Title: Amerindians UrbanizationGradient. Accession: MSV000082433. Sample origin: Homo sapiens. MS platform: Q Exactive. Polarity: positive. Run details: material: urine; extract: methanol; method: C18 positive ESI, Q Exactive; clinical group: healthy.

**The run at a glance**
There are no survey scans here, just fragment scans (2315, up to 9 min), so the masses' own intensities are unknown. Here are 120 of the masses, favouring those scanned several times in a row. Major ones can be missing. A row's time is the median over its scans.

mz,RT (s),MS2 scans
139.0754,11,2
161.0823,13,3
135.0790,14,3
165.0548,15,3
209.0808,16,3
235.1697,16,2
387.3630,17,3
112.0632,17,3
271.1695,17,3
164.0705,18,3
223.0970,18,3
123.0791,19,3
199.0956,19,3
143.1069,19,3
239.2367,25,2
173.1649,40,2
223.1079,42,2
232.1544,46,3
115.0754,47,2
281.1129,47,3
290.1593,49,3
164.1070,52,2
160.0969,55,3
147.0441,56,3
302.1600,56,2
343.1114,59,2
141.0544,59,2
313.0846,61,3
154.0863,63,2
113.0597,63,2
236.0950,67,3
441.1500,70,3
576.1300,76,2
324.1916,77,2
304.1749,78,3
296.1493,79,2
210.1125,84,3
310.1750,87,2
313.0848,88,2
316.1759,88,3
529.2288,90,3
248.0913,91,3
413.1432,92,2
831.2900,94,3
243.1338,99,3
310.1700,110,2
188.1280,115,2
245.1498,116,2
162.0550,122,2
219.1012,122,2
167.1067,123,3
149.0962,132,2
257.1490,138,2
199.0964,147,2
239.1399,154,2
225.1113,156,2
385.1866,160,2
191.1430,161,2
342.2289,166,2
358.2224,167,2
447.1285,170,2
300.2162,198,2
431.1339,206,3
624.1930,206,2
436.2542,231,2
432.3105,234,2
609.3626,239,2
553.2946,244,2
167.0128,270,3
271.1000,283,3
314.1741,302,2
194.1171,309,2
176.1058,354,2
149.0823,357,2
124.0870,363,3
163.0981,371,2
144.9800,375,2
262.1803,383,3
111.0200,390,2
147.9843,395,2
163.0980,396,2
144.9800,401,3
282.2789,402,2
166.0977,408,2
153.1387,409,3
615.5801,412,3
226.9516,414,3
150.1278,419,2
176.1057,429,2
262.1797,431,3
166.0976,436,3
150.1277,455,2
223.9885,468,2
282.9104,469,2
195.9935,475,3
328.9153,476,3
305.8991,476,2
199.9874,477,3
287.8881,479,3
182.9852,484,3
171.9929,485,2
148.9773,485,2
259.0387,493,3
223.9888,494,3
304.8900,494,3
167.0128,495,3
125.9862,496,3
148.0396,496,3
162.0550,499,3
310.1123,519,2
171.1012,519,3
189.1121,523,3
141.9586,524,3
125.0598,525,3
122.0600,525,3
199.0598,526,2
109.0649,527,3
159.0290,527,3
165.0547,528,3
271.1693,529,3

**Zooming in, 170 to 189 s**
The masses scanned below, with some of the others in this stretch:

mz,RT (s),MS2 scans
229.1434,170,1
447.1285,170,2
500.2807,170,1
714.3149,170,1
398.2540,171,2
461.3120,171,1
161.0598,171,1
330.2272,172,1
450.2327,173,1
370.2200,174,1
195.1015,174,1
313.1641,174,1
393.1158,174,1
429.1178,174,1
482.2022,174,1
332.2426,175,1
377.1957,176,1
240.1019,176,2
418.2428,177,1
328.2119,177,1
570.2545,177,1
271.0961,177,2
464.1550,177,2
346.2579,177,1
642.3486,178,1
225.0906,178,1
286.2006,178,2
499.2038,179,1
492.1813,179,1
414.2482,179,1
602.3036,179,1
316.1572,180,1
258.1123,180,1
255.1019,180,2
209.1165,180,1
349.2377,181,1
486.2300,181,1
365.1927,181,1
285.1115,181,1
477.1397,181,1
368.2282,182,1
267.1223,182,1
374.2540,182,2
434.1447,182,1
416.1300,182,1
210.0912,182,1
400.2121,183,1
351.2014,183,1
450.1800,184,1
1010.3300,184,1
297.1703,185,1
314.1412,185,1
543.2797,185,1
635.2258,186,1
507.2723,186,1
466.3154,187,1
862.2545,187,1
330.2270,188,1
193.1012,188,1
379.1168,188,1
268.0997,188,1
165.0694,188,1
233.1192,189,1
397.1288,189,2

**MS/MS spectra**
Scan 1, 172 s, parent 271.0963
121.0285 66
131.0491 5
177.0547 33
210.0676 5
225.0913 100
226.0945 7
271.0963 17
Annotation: The ion is C16H15O4+. (p = 1.00).
Annotated peaks: 121.0285 C7H5O2+; 131.0491 C9H7O+; 177.0547 C10H9O3+ (C6H6O lost); 225.0913 C15H13O2+ (CH2O2 lost); 271.0963 precursor

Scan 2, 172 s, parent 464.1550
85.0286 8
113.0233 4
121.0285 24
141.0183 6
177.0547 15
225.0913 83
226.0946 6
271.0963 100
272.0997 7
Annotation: C22H26NO10+; most likely C22H22O10 as [M+NH4]+. No structure assigned. (p = 1.00). Class: Benzene and substituted derivatives.
Annotated peaks: 85.0286 C4H5O2+; 113.0233 C5H5O3+; 121.0285 C7H5O2+; 141.0183 C6H5O4+; 177.0547 C10H9O3+; 225.0913 C15H13O2+; 271.0963 C16H15O4+

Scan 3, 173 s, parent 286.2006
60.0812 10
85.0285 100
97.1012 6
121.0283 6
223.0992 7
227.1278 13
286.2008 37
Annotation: The ion is C15H28NO4+. (p = 1.00).
Annotated peaks: 60.0812 C3H10N+; 85.0285 C4H5O2+; 97.1012 C7H13+; 121.0283 C7H5O2+; 227.1278 C12H19O4+ (C3H9N lost); 286.2008 precursor

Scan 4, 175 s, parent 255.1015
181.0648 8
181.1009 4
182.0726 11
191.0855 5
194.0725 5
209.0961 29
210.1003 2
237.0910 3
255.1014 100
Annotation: The ion is C16H15O3+. May be an in-source fragment. (p = 1.00).
Annotated peaks: 181.0648 C13H9O+ (C3H6O2 lost); 181.1009 C14H13+ (C2H2O3 lost); 182.0726 C13H10O+•; 191.0855 C15H11+ (CH2O2 + H2O lost); 194.0725 C14H10O+•; 209.0961 C15H13O+ (CH2O2 lost); 237.0910 C16H13O2+ (H2O lost); 255.1014 precursor

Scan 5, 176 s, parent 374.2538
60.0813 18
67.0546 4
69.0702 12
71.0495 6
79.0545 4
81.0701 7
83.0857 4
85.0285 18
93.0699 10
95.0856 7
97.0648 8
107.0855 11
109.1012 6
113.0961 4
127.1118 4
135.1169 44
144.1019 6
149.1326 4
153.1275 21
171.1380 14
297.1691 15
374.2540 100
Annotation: Level 3: CAR 12:1;O2 | C19H35NO6 | [M+H]+. The places of the oxygens and of any double bond are not determined.
Annotated peaks: 60.0813 C3H10N+; 67.0546 C5H7+; 69.0702 C5H9+; 71.0495 C4H7O+; 79.0545 C6H7+; 81.0701 C6H9+; 83.0857 C6H11+; 85.0285 C4H5O2+; 93.0699 C7H9+; 95.0856 C7H11+; 97.0648 C6H9O+; 107.0855 C8H11+; 109.1012 C8H13+; 113.0961 C7H13O+; 127.1118 C8H15O+; 135.1169 C10H15+; 144.1019 C7H14NO2+; 149.1326 C11H17+; 153.1275 C10H17O+; 171.1380 C10H19O2+; 297.1691 C16H25O5+; 374.2540 precursor

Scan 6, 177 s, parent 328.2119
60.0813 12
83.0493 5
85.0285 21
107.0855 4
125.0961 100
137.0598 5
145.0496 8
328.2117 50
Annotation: Tentative composition C17H30NO5+. (p = 0.66).
Annotated peaks: 60.0813 C3H10N+; 83.0493 C5H7O+; 85.0285 C4H5O2+; 107.0855 C8H11+; 125.0961 C8H13O+; 137.0598 C8H9O2+; 145.0496 C6H9O4+; 328.2117 precursor

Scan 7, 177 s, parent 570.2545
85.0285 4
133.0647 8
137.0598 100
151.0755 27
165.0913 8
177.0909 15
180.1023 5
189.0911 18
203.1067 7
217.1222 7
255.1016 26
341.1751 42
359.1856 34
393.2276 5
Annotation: C27H40NO12+; most likely C27H36O12 as [M+NH4]+. No structure assigned. (p = 0.97).
Annotated peaks: 85.0285 C4H5O2+; 133.0647 C9H9O+; 137.0598 C8H9O2+; 151.0755 C9H11O2+; 165.0913 C10H13O2+; 177.0909 C11H13O2+; 180.1023 C10H14NO2+; 189.0911 C12H13O2+; 203.1067 C13H15O2+; 217.1222 C14H17O2+; 255.1016 C16H15O3+; 341.1751 C21H25O4+; 359.1856 C21H27O5+; 393.2276 C22H33O6+

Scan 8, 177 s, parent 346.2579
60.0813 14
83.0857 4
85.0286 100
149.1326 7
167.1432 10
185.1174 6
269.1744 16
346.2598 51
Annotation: CAR 11:0;O, C18H35NO5, [M+H]+; acylcarnitine by its class-specific fragments. Only the carbons, unsaturation and extra oxygens of the chain are known.
Annotated peaks: 60.0813 C3H10N+; 83.0857 C6H11+; 85.0286 C4H5O2+; 149.1326 C11H17+; 167.1432 C11H19O+; 185.1174 C10H17O3+; 269.1744 C15H25O4+; 346.2598 precursor

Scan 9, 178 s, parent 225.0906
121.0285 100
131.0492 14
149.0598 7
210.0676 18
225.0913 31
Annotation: The ion is C15H13O2+. (p = 1.00).
Annotated peaks: 121.0285 C7H5O2+; 131.0492 C9H7O+ (C6H6O lost); 149.0598 C9H9O2+ (C6H4 lost); 210.0676 C14H10O2+•; 225.0913 precursor

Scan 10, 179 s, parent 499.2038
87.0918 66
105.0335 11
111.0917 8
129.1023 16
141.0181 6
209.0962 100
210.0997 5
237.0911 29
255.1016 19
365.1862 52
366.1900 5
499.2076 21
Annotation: Low-mass fragments fit 129.1023 C6H13N2O+, 111.0917 C6H11N2+, 87.0918 C4H11N2+. Formula: undetermined. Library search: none.

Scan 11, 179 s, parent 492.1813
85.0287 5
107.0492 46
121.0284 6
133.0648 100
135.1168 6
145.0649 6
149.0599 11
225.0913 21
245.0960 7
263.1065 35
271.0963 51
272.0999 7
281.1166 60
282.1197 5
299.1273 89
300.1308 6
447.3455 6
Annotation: Low-mass fragments fit 135.1168 C10H15+, 107.0492 C7H7O+, 85.0287 C4H5O2+. Candidate ion formulas, none certain: C19H30N3O12+, score 0.33. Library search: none.

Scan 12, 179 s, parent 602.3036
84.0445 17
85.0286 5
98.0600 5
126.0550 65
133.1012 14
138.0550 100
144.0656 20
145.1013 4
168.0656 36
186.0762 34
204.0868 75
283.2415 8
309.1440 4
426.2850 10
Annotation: Low-mass fragments fit 168.0656 C8H10NO3+, 144.0656 C6H10NO3+, 138.0550 C7H8NO2+, 133.1012 C10H13+, 126.0550 C6H8NO2+, 85.0286 C4H5O2+, 84.0445 C4H6NO+. Formula: undetermined. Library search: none.

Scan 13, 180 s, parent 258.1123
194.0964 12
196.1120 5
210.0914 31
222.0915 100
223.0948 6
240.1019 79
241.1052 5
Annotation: Neutral formula C15H15NO3 ([M+H]+); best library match 3-Hydroxymethylmefenamic acid, SMILES Cc1c(CO)cccc1Nc1ccccc1C(=O)O. A positional isomer or stereoisomer could give the same spectrum.
Annotated peaks: 194.0964 C14H12N+ (CH2O2 + H2O lost); 196.1120 C14H14N+ (CH2O3 lost); 210.0914 C14H12NO+ (CH4O2 lost); 222.0915 C15H12NO+ (2 H2O lost); 240.1019 C15H14NO2+ (H2O lost)

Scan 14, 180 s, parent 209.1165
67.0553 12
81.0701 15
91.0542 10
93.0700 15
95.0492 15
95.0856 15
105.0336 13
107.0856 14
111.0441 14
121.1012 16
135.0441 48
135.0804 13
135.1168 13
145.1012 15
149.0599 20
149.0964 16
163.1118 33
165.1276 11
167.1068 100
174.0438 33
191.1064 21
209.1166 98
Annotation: The ion is C12H17O3+. (p = 0.99).
Annotated peaks: 81.0701 C6H9+; 91.0542 C7H7+; 93.0700 C7H9+; 95.0492 C6H7O+; 95.0856 C7H11+; 105.0336 C7H5O+; 107.0856 C8H11+; 111.0441 C6H7O2+ (C6H10O lost); 121.1012 C9H13+ (C3H4O3 lost); 135.0441 C8H7O2+ (C4H10O lost); 135.0804 C9H11O+ (C3H6O2 lost); 135.1168 C10H15+ (C2H2O3 lost); 145.1012 C11H13+ (CH2O2 + H2O lost); 149.0599 C9H9O2+ (C3H8O lost); 149.0964 C10H13O+ (C2H4O2 lost); 163.1118 C11H15O+ (CH2O2 lost); 165.1276 C11H17O+ (CO2 lost); 167.1068 C10H15O2+ (C2H2O lost); 191.1064 C12H15O2+ (H2O lost); 209.1166 precursor

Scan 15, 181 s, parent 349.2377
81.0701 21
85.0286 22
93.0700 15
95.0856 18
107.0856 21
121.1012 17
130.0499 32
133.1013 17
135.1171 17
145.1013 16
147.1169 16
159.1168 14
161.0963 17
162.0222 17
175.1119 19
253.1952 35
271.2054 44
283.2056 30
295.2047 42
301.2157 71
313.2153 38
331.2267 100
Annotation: The ion is C21H33O4+. (p = 1.00). Class: Steroids and steroid derivatives.
Annotated peaks: 81.0701 C6H9+; 85.0286 C4H5O2+; 93.0700 C7H9+; 95.0856 C7H11+; 107.0856 C8H11+; 121.1012 C9H13+; 133.1013 C10H13+; 135.1171 C10H15+; 145.1013 C11H13+; 147.1169 C11H15+; 159.1168 C12H15+; 161.0963 C11H13O+; 175.1119 C12H15O+; 253.1952 C19H25+; 271.2054 C19H27O+ (C2H6O3 lost); 283.2056 C20H27O+; 295.2047 C21H27O+ (3 H2O lost); 301.2157 C20H29O2+ (CH4O2 lost); 313.2153 C21H29O2+ (2 H2O lost); 331.2267 C21H31O3+ (H2O lost)

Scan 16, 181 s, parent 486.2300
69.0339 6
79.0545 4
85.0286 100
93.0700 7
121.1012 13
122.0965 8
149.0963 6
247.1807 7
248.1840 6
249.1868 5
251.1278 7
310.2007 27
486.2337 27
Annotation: C23H36NO10+; most likely C23H35NO10 as [M+H]+. No structure assigned. (p = 0.92).
Annotated peaks: 69.0339 C4H5O+; 79.0545 C6H7+; 85.0286 C4H5O2+; 93.0700 C7H9+; 121.1012 C9H13+; 122.0965 C8H12N+; 149.0963 C10H13O+; 251.1278 C14H19O4+; 310.2007 C17H28NO4+; 486.2337 precursor

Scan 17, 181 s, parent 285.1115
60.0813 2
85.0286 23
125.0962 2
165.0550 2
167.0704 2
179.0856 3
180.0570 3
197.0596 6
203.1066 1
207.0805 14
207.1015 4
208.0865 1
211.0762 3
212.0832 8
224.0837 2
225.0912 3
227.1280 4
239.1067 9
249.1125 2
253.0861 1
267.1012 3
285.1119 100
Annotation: The ion is C17H17O4+. (p = 0.96).
Annotated peaks: 85.0286 C4H5O2+; 165.0550 C9H9O3+; 167.0704 C9H11O3+; 179.0856 C14H11+; 180.0570 C13H8O+•; 197.0596 C13H9O2+ (C4H8O2 lost); 203.1066 C13H15O2+ (C4H2O2 lost); 207.0805 C15H11O+ (C2H6O3 lost); 211.0762 C14H11O2+ (C3H6O2 lost); 212.0832 C14H12O2+•; 225.0912 C15H13O2+ (C2H4O2 lost); 239.1067 C16H15O2+ (CH2O2 lost); 253.0861 C16H13O3+ (CH4O lost); 267.1012 C17H15O3+ (H2O lost); 285.1119 precursor

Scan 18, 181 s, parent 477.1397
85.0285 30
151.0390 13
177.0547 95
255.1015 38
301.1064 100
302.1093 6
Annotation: C23H25O11+; most likely C23H24O11 as [M+H]+. No structure assigned. (p = 0.95).
Annotated peaks: 85.0285 C4H5O2+; 151.0390 C8H7O3+; 177.0547 C10H9O3+; 255.1015 C16H15O3+; 301.1064 C17H17O5+

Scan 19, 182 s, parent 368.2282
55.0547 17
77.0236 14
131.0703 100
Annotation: Tentative composition C16H34NO8+. Another ion of the same compound would help confirm this. (p = 0.62).
Annotated peaks: 55.0547 C4H7+; 77.0236 C2H5O3+; 131.0703 C6H11O3+

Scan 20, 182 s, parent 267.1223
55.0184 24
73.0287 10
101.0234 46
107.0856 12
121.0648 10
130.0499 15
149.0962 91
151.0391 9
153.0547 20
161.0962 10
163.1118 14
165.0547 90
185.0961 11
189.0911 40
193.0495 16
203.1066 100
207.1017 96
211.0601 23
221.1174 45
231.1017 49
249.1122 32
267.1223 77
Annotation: Tentative composition C14H19O5+. (p = 0.79).
Annotated peaks: 55.0184 C3H3O+; 73.0287 C3H5O2+; 101.0234 C4H5O3+; 107.0856 C8H11+; 121.0648 C8H9O+; 149.0962 C10H13O+; 151.0391 C8H7O3+; 153.0547 C8H9O3+; 161.0962 C11H13O+; 163.1118 C11H15O+; 165.0547 C9H9O3+; 185.0961 C13H13O+; 189.0911 C12H13O2+ (C2H6O3 lost); 193.0495 C10H9O4+ (C4H10O lost); 203.1066 C13H15O2+ (CH2O2 + H2O lost); 207.1017 C12H15O3+ (C2H4O2 lost); 211.0601 C10H11O5+ (C4H8 lost); 221.1174 C13H17O3+ (CH2O2 lost); 231.1017 C14H15O3+ (2 H2O lost); 249.1122 C14H17O4+ (H2O lost); 267.1223 precursor

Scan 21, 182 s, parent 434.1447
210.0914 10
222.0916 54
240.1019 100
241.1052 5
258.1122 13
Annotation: [M+H]+ of C21H23NO9; a weak lead is Cc1c(CO)cccc1Nc1ccccc1C(=O)OC1OC(C(=O)O)C(O)C(O)C1O or something close to it. (p = 0.51).
Annotated peaks: 210.0914 C14H12NO+; 222.0916 C15H12NO+; 240.1019 C15H14NO2+; 258.1122 C15H16NO3+

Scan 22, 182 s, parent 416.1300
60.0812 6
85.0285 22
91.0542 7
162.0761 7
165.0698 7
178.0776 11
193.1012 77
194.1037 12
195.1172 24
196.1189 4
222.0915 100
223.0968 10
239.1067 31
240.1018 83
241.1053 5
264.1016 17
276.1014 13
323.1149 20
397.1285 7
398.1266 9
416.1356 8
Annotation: Low-mass fragments fit 91.0542 C7H7+, 85.0285 C4H5O2+, 60.0812 C3H10N+. Candidate ion formulas, none certain: C19H23NNaO8+, score 0.08. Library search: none.

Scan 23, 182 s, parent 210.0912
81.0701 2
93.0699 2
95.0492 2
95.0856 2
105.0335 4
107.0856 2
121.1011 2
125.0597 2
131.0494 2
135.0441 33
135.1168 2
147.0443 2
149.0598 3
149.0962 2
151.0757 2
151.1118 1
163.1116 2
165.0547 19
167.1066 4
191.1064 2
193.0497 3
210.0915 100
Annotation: Formula: undetermined. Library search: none.

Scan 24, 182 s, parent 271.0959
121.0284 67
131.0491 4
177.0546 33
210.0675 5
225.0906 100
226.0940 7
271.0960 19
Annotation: The ion is C16H15O4+. (p = 1.00).
Annotated peaks: 121.0284 C7H5O2+; 131.0491 C9H7O+; 177.0546 C10H9O3+ (C6H6O lost); 225.0906 C15H13O2+ (CH2O2 lost); 271.0960 precursor

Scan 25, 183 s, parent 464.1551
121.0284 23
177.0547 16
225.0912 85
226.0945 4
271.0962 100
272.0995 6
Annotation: C22H26NO10+; most likely C22H22O10 as [M+NH4]+. No structure assigned. (p = 1.00).
Annotated peaks: 121.0284 C7H5O2+; 177.0547 C10H9O3+; 225.0912 C15H13O2+; 271.0962 C16H15O4+

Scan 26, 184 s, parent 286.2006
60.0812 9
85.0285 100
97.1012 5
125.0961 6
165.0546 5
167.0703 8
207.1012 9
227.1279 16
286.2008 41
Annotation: Level 3: CAR 8:1 | C15H27NO4 | [M+H]+. Double-bond position and branching are not determined.
Annotated peaks: 60.0812 C3H10N+; 85.0285 C4H5O2+; 97.1012 C7H13+; 125.0961 C8H13O+; 227.1279 C12H19O4+ (C3H9N lost); 286.2008 precursor

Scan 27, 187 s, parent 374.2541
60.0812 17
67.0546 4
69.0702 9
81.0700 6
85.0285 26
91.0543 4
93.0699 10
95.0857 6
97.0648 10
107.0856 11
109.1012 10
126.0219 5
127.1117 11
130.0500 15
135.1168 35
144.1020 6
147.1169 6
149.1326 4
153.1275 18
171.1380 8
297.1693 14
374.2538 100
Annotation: Fragments are those of a acylcarnitine. Mass fits CAR 12:1;O2, C19H35NO6, as [M+H]+. The places of the oxygens and of any double bond are not determined.
Annotated peaks: 60.0812 C3H10N+; 67.0546 C5H7+; 69.0702 C5H9+; 81.0700 C6H9+; 85.0285 C4H5O2+; 91.0543 C7H7+; 93.0699 C7H9+; 95.0857 C7H11+; 97.0648 C6H9O+; 107.0856 C8H11+; 109.1012 C8H13+; 127.1117 C8H15O+; 130.0500 C5H8NO3+; 135.1168 C10H15+; 144.1020 C7H14NO2+; 147.1169 C11H15+; 149.1326 C11H17+; 153.1275 C10H17O+; 171.1380 C10H19O2+; 297.1693 C16H25O5+; 374.2538 precursor

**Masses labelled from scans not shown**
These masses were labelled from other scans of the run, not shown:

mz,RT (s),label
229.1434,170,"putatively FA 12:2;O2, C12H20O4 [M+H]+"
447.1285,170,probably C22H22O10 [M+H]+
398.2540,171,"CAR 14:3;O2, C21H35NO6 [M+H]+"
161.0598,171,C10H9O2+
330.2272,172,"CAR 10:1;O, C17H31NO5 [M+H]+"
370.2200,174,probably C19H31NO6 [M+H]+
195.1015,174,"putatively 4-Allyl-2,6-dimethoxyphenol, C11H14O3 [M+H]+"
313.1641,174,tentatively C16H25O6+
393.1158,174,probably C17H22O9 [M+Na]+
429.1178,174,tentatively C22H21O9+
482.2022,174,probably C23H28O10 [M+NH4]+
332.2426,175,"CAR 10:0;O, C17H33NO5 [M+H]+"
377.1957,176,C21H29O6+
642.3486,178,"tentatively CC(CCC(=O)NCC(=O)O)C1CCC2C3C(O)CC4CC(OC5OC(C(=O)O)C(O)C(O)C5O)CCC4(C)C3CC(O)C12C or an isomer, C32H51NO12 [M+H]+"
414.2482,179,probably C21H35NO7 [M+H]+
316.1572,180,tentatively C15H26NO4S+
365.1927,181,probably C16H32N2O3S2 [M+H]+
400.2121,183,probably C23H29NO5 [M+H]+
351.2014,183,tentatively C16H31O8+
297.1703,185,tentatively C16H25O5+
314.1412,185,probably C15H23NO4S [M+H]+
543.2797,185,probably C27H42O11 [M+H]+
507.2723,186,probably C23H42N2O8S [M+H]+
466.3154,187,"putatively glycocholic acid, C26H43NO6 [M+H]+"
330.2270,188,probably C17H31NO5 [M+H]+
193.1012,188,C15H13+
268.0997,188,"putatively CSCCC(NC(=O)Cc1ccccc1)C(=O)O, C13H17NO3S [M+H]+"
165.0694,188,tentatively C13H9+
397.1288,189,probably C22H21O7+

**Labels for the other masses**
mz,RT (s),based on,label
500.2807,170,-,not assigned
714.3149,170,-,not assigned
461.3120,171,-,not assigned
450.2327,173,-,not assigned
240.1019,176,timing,probably [M+H-H2O]+ of the molecule that gives 258.1123 (putatively 3-Hydroxymethylmefenamic acid)
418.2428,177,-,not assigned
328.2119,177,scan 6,tentatively C17H30NO5+
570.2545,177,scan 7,probably C27H36O12 [M+NH4]+
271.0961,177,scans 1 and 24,C16H15O4+
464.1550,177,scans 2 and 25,probably C22H22O10 [M+NH4]+
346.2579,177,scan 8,"CAR 11:0;O, C18H35NO5 [M+H]+"
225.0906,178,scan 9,C15H13O2+
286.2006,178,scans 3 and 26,"CAR 8:1, C15H27NO4 [M+H]+"
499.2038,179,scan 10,not assigned
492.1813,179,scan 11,not assigned
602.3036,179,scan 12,not assigned
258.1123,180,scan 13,"putatively 3-Hydroxymethylmefenamic acid, C15H15NO3 [M+H]+"
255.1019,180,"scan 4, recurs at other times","C16H15O3+ (perhaps background, or a peak's tail)"
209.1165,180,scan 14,C12H17O3+
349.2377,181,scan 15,C21H33O4+
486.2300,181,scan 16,probably C23H35NO10 [M+H]+
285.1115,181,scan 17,C17H17O4+
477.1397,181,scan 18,probably C23H24O11 [M+H]+
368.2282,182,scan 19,tentatively C16H34NO8+
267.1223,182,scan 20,tentatively C14H19O5+
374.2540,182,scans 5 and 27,"CAR 12:1;O2, C19H35NO6 [M+H]+"
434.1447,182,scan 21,"tentatively Cc1c(CO)cccc1Nc1ccccc1C(=O)OC1OC(C(=O)O)C(O)C(O)C1O or an isomer, C21H23NO9 [M+H]+"
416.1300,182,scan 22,not assigned
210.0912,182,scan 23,not assigned
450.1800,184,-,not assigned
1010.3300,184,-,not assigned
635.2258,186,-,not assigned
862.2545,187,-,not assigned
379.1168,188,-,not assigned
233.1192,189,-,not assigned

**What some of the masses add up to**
- At 180 s, 2 masses probably come from one molecule, putatively 3-Hydroxymethylmefenamic acid (C15H15NO3): 258.1123 [M+H]+ and 240.1019 [M+H-H2O]+.